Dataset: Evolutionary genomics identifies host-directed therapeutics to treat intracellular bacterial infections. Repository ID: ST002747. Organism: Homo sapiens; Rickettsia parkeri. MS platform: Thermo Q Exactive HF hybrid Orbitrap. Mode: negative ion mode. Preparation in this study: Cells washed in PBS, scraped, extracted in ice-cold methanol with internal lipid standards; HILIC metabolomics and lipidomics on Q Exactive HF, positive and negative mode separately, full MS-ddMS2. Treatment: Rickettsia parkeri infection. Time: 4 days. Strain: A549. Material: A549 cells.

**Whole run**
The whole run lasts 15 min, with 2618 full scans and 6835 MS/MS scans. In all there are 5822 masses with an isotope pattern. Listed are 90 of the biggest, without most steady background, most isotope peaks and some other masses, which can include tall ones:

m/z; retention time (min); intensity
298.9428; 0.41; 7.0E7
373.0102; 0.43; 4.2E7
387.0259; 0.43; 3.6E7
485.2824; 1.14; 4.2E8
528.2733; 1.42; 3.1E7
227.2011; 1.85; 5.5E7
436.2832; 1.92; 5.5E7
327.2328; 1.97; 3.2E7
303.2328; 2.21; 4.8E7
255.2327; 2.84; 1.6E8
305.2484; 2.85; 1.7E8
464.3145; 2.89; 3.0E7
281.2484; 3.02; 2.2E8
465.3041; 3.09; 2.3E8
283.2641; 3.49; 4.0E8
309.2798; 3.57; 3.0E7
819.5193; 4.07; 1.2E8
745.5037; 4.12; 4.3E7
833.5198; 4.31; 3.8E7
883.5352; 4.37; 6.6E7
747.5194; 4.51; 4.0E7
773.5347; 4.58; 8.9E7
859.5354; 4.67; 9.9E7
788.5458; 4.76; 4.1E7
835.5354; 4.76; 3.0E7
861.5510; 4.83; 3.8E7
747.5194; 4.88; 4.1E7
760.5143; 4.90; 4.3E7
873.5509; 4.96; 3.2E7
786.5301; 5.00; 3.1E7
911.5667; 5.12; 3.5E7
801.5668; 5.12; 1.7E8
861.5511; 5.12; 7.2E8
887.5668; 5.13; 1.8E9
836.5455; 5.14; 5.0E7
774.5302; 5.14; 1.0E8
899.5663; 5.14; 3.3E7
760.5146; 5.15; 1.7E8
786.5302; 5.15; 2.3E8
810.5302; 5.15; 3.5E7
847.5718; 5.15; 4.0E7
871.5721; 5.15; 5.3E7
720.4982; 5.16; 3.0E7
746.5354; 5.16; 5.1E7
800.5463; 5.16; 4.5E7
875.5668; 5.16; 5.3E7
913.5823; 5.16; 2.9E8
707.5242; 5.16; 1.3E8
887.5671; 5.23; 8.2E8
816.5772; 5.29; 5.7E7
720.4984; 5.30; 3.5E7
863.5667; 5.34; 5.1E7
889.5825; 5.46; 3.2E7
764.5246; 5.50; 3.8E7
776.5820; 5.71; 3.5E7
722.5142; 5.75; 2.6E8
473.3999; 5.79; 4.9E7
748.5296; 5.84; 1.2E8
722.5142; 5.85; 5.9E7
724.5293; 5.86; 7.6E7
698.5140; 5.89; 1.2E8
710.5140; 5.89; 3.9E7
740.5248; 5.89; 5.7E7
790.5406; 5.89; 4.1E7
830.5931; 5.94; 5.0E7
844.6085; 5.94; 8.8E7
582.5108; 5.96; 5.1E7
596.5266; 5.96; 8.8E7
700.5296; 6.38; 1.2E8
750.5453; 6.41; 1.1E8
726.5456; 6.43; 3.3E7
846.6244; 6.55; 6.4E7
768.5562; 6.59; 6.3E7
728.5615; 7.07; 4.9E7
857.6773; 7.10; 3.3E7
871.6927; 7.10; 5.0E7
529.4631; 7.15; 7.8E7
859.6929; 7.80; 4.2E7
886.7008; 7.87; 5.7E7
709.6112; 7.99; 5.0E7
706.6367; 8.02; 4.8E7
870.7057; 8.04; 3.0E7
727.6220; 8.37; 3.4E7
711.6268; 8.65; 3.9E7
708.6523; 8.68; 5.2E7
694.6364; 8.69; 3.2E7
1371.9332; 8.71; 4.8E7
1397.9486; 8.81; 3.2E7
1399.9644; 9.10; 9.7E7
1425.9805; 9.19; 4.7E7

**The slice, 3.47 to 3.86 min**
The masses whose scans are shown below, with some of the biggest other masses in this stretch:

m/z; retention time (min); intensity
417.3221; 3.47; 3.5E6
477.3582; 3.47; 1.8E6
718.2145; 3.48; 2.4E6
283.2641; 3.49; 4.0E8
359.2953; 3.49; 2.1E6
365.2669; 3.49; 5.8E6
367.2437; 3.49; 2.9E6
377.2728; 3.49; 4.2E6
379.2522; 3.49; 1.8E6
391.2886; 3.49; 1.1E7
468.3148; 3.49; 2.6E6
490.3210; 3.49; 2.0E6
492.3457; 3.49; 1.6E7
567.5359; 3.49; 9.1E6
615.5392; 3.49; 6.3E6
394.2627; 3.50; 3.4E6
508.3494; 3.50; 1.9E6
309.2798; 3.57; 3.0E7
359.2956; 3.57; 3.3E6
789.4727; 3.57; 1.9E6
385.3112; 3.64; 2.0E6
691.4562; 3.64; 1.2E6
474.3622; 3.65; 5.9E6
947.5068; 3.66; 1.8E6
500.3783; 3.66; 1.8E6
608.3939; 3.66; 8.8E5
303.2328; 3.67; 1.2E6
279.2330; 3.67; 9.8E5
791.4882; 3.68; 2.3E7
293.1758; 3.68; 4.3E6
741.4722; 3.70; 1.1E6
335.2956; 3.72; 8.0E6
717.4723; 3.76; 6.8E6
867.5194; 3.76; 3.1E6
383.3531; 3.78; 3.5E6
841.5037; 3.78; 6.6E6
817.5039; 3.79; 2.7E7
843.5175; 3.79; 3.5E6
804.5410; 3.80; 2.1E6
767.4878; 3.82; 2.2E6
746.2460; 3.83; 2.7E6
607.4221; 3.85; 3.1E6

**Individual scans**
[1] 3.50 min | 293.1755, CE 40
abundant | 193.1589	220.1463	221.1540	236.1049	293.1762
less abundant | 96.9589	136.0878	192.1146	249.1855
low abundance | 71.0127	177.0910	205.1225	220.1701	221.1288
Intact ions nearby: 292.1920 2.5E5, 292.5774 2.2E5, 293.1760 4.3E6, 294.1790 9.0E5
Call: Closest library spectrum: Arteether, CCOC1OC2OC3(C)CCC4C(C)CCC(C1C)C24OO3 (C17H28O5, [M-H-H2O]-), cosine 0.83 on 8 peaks; too weak to name it. Candidate ion formulas, none certain: C17H25O4- 0.40. Mass differences fit CO2 to 249.1855.

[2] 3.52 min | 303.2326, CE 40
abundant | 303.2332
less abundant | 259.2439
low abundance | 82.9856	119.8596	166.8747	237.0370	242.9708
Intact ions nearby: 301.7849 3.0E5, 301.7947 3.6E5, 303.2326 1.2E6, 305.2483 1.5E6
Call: Composition C20H31O2-; not identified further. A better scan would help confirm this.

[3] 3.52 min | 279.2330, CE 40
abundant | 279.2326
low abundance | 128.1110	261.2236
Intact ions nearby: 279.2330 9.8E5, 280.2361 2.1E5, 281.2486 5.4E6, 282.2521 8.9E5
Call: Ion formula probably C18H31O2-. A better scan would help confirm this.

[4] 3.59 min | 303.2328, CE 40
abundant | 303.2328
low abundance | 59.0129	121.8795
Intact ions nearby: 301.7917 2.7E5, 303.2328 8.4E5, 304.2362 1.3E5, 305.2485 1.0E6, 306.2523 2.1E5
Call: C20H31O2-; most likely C20H32O2 as [M-H]-. No structure assigned. A better scan would help confirm this.
Annotated peaks: 59.0129: C2H3O2-; 303.2328: C20H31O2- precursor

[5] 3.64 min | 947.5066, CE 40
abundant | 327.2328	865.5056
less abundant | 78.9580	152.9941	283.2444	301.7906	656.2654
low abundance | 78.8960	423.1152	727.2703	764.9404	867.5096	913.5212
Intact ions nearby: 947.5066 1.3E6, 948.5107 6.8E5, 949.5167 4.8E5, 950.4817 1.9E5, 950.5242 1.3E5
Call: C47H81O15P2-; most likely C47H82O15P2 as [M-H]-. No structure assigned.

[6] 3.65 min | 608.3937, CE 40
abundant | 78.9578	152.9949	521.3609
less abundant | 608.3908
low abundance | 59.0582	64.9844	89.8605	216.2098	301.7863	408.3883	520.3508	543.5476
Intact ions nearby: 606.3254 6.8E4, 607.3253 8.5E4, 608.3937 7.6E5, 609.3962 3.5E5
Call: Likely the lipid PS O-24:0 (C30H60NO9P, [M-H]-).
Annotated peaks: 152.9949: C3H6O5P-; 521.3609: C27H54O7P- (C3H5NO2 lost); 608.3908: C30H59NO9P- precursor

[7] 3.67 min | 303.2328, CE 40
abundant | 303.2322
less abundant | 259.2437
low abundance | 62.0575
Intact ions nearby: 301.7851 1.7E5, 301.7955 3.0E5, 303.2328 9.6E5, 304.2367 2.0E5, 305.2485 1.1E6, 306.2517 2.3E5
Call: C20H31O2-; most likely C20H32O2 as [M-H]-. No structure assigned. A better scan would help confirm this.
Annotated peaks: 259.2437: C19H31- (CO2 lost); 303.2322: C20H31O2- precursor

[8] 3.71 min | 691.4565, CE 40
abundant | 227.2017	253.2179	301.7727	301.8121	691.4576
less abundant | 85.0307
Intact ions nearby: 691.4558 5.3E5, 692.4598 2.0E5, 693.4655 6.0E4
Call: C36H68O10P-; most likely C36H69O10P as [M-H]-. No structure assigned.
Annotated peaks: 227.2017: C14H27O2-; 253.2179: C16H29O2-; 691.4576: C36H68O10P- precursor

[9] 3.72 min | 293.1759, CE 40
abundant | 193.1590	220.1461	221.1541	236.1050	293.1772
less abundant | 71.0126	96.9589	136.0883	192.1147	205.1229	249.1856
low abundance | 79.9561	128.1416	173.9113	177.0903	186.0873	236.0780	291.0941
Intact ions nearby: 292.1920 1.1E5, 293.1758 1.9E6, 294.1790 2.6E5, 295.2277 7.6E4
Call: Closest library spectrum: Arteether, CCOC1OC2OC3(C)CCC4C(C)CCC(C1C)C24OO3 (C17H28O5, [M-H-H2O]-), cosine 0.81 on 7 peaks; too weak to name it. Candidate ion formulas, none certain: C17H25O4- 0.91. Top candidate: [M-H]- of C17H26O4. Under C17H25O4-: fragments: 249.1856 C16H25O2-, 221.1541 C14H21O2-, 205.1229 C13H17O2-, 193.1590 C13H21O-. Mass differences fit CO2 to 249.1856.

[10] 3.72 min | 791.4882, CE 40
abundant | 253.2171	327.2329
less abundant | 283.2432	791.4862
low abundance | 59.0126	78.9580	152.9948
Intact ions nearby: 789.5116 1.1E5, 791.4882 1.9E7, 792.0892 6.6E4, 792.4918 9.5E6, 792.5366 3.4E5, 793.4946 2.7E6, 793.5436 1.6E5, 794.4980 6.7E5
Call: Level 3: PG 16:1_22:6 | C44H73O10P | [M-H]-. Chain lengths come from the fragments; sn-positions and double-bond positions are open.
Annotated peaks: 78.9580: O3P-; 152.9948: C3H6O5P-; 253.2171: C16H29O2-; 283.2432: C21H31-; 327.2329: C22H31O2-; 791.4862: C44H72O10P- precursor

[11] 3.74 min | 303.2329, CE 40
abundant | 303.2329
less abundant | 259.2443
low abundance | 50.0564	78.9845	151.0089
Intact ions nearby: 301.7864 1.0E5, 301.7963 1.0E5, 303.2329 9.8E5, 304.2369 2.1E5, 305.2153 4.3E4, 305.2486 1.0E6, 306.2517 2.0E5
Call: Composition C20H31O2-; not identified further. A better scan would help confirm this.

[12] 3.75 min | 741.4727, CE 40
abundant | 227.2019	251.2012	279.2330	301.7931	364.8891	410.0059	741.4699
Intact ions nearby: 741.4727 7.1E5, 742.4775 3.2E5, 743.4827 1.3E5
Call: C40H70O10P-; most likely C40H71O10P as [M-H]-. No structure assigned. Likely class: Glycerophospholipids.
Annotated peaks: 227.2019: C14H27O2-; 251.2012: C16H27O2-; 279.2330: C18H31O2-; 741.4699: C40H70O10P- precursor

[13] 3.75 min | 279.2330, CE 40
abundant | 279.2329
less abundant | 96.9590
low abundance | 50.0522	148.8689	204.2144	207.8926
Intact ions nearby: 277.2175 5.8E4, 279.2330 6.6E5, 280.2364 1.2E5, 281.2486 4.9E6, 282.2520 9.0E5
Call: Composition C18H31O2-; not identified further. Possibly formed in the source.

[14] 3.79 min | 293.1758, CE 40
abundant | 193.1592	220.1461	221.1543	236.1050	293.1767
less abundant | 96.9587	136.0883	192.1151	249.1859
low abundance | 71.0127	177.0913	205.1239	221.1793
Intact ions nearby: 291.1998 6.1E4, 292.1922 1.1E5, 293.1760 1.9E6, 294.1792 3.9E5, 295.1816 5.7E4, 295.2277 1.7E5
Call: The ion is best explained as C17H25O4-.
Annotated peaks: 136.0883: C9H12O-•; 177.0913: C11H13O2-; 192.1151: C12H16O2-•; 193.1592: C13H21O-; 205.1239: C13H17O2- (C4H8O2 lost); 220.1461: C14H20O2-•; 221.1543: C14H21O2- (C3H4O2 lost); 236.1050: C13H16O4-•; 249.1859: C16H25O2- (CO2 lost); 293.1767: C17H25O4- precursor

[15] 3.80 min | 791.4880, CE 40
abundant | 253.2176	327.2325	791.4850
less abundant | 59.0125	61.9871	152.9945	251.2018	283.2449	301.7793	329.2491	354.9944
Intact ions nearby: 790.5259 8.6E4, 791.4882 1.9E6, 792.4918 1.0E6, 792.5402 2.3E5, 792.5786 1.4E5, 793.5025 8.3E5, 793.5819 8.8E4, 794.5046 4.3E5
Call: phosphatidylglycerol (or its isomer BMP); PG 16:1_22:6; C44H73O10P; [M-H]-. Double-bond positions are not determined.
Annotated peaks: 251.2018: C16H27O2-; 253.2176: C16H29O2-; 327.2325: C22H31O2-; 329.2491: C22H33O2-; 791.4850: C44H72O10P- precursor

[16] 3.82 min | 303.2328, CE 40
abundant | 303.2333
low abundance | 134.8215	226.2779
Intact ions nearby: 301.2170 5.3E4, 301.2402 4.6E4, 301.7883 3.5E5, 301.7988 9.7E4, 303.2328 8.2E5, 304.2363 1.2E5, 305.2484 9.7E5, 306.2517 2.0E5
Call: Ion formula probably C20H31O2-. A better scan would help confirm this.

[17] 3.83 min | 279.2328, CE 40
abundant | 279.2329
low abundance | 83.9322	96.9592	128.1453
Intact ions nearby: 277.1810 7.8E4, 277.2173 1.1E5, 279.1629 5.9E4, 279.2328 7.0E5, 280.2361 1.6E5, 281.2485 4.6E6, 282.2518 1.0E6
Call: Composition C18H31O2-; not identified further. A better scan would help confirm this.

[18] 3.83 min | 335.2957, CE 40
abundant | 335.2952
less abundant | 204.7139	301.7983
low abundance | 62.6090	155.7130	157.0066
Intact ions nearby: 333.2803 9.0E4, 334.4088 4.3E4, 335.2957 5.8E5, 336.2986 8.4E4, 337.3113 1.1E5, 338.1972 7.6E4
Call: Ion formula probably C22H39O2-. Possibly formed in the source.

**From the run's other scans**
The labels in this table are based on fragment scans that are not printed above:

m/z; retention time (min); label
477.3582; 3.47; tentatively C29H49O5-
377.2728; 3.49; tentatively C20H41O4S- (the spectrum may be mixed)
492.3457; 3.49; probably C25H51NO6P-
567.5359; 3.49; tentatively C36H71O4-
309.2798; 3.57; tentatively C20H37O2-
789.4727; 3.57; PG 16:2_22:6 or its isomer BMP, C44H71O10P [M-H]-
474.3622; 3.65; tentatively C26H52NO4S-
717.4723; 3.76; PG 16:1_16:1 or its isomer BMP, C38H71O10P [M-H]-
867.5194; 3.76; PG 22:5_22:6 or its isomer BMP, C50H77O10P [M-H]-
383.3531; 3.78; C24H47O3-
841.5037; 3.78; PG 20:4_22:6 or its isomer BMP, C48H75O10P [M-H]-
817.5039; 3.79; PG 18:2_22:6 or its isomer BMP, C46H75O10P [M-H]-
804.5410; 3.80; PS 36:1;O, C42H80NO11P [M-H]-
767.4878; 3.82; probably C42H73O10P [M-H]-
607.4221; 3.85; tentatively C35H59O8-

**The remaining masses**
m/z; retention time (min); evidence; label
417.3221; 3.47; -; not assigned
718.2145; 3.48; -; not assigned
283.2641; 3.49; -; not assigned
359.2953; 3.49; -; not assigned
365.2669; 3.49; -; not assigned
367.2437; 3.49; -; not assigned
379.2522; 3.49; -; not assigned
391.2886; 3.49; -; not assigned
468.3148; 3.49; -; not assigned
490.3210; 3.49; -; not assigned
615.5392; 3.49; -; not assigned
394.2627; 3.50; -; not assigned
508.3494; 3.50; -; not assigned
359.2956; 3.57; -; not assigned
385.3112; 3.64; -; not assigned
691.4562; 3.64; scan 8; probably C36H69O10P [M-H]-
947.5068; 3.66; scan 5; probably C47H82O15P2 [M-H]-
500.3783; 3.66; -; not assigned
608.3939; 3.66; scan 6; likely PS O-24:0, C30H60NO9P [M-H]-
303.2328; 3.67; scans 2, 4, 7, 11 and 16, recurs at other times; probably C20H32O2 [M-H]- (perhaps background, or a peak's tail)
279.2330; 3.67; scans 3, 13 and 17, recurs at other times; tentatively C18H31O2- (perhaps background, or a peak's tail)
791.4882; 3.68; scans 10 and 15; PG 16:1_22:6 or its isomer BMP, C44H73O10P [M-H]-
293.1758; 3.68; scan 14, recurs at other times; C17H25O4- (perhaps background, or a peak's tail)
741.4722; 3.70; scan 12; probably C40H71O10P [M-H]-
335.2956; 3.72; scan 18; tentatively C22H39O2-
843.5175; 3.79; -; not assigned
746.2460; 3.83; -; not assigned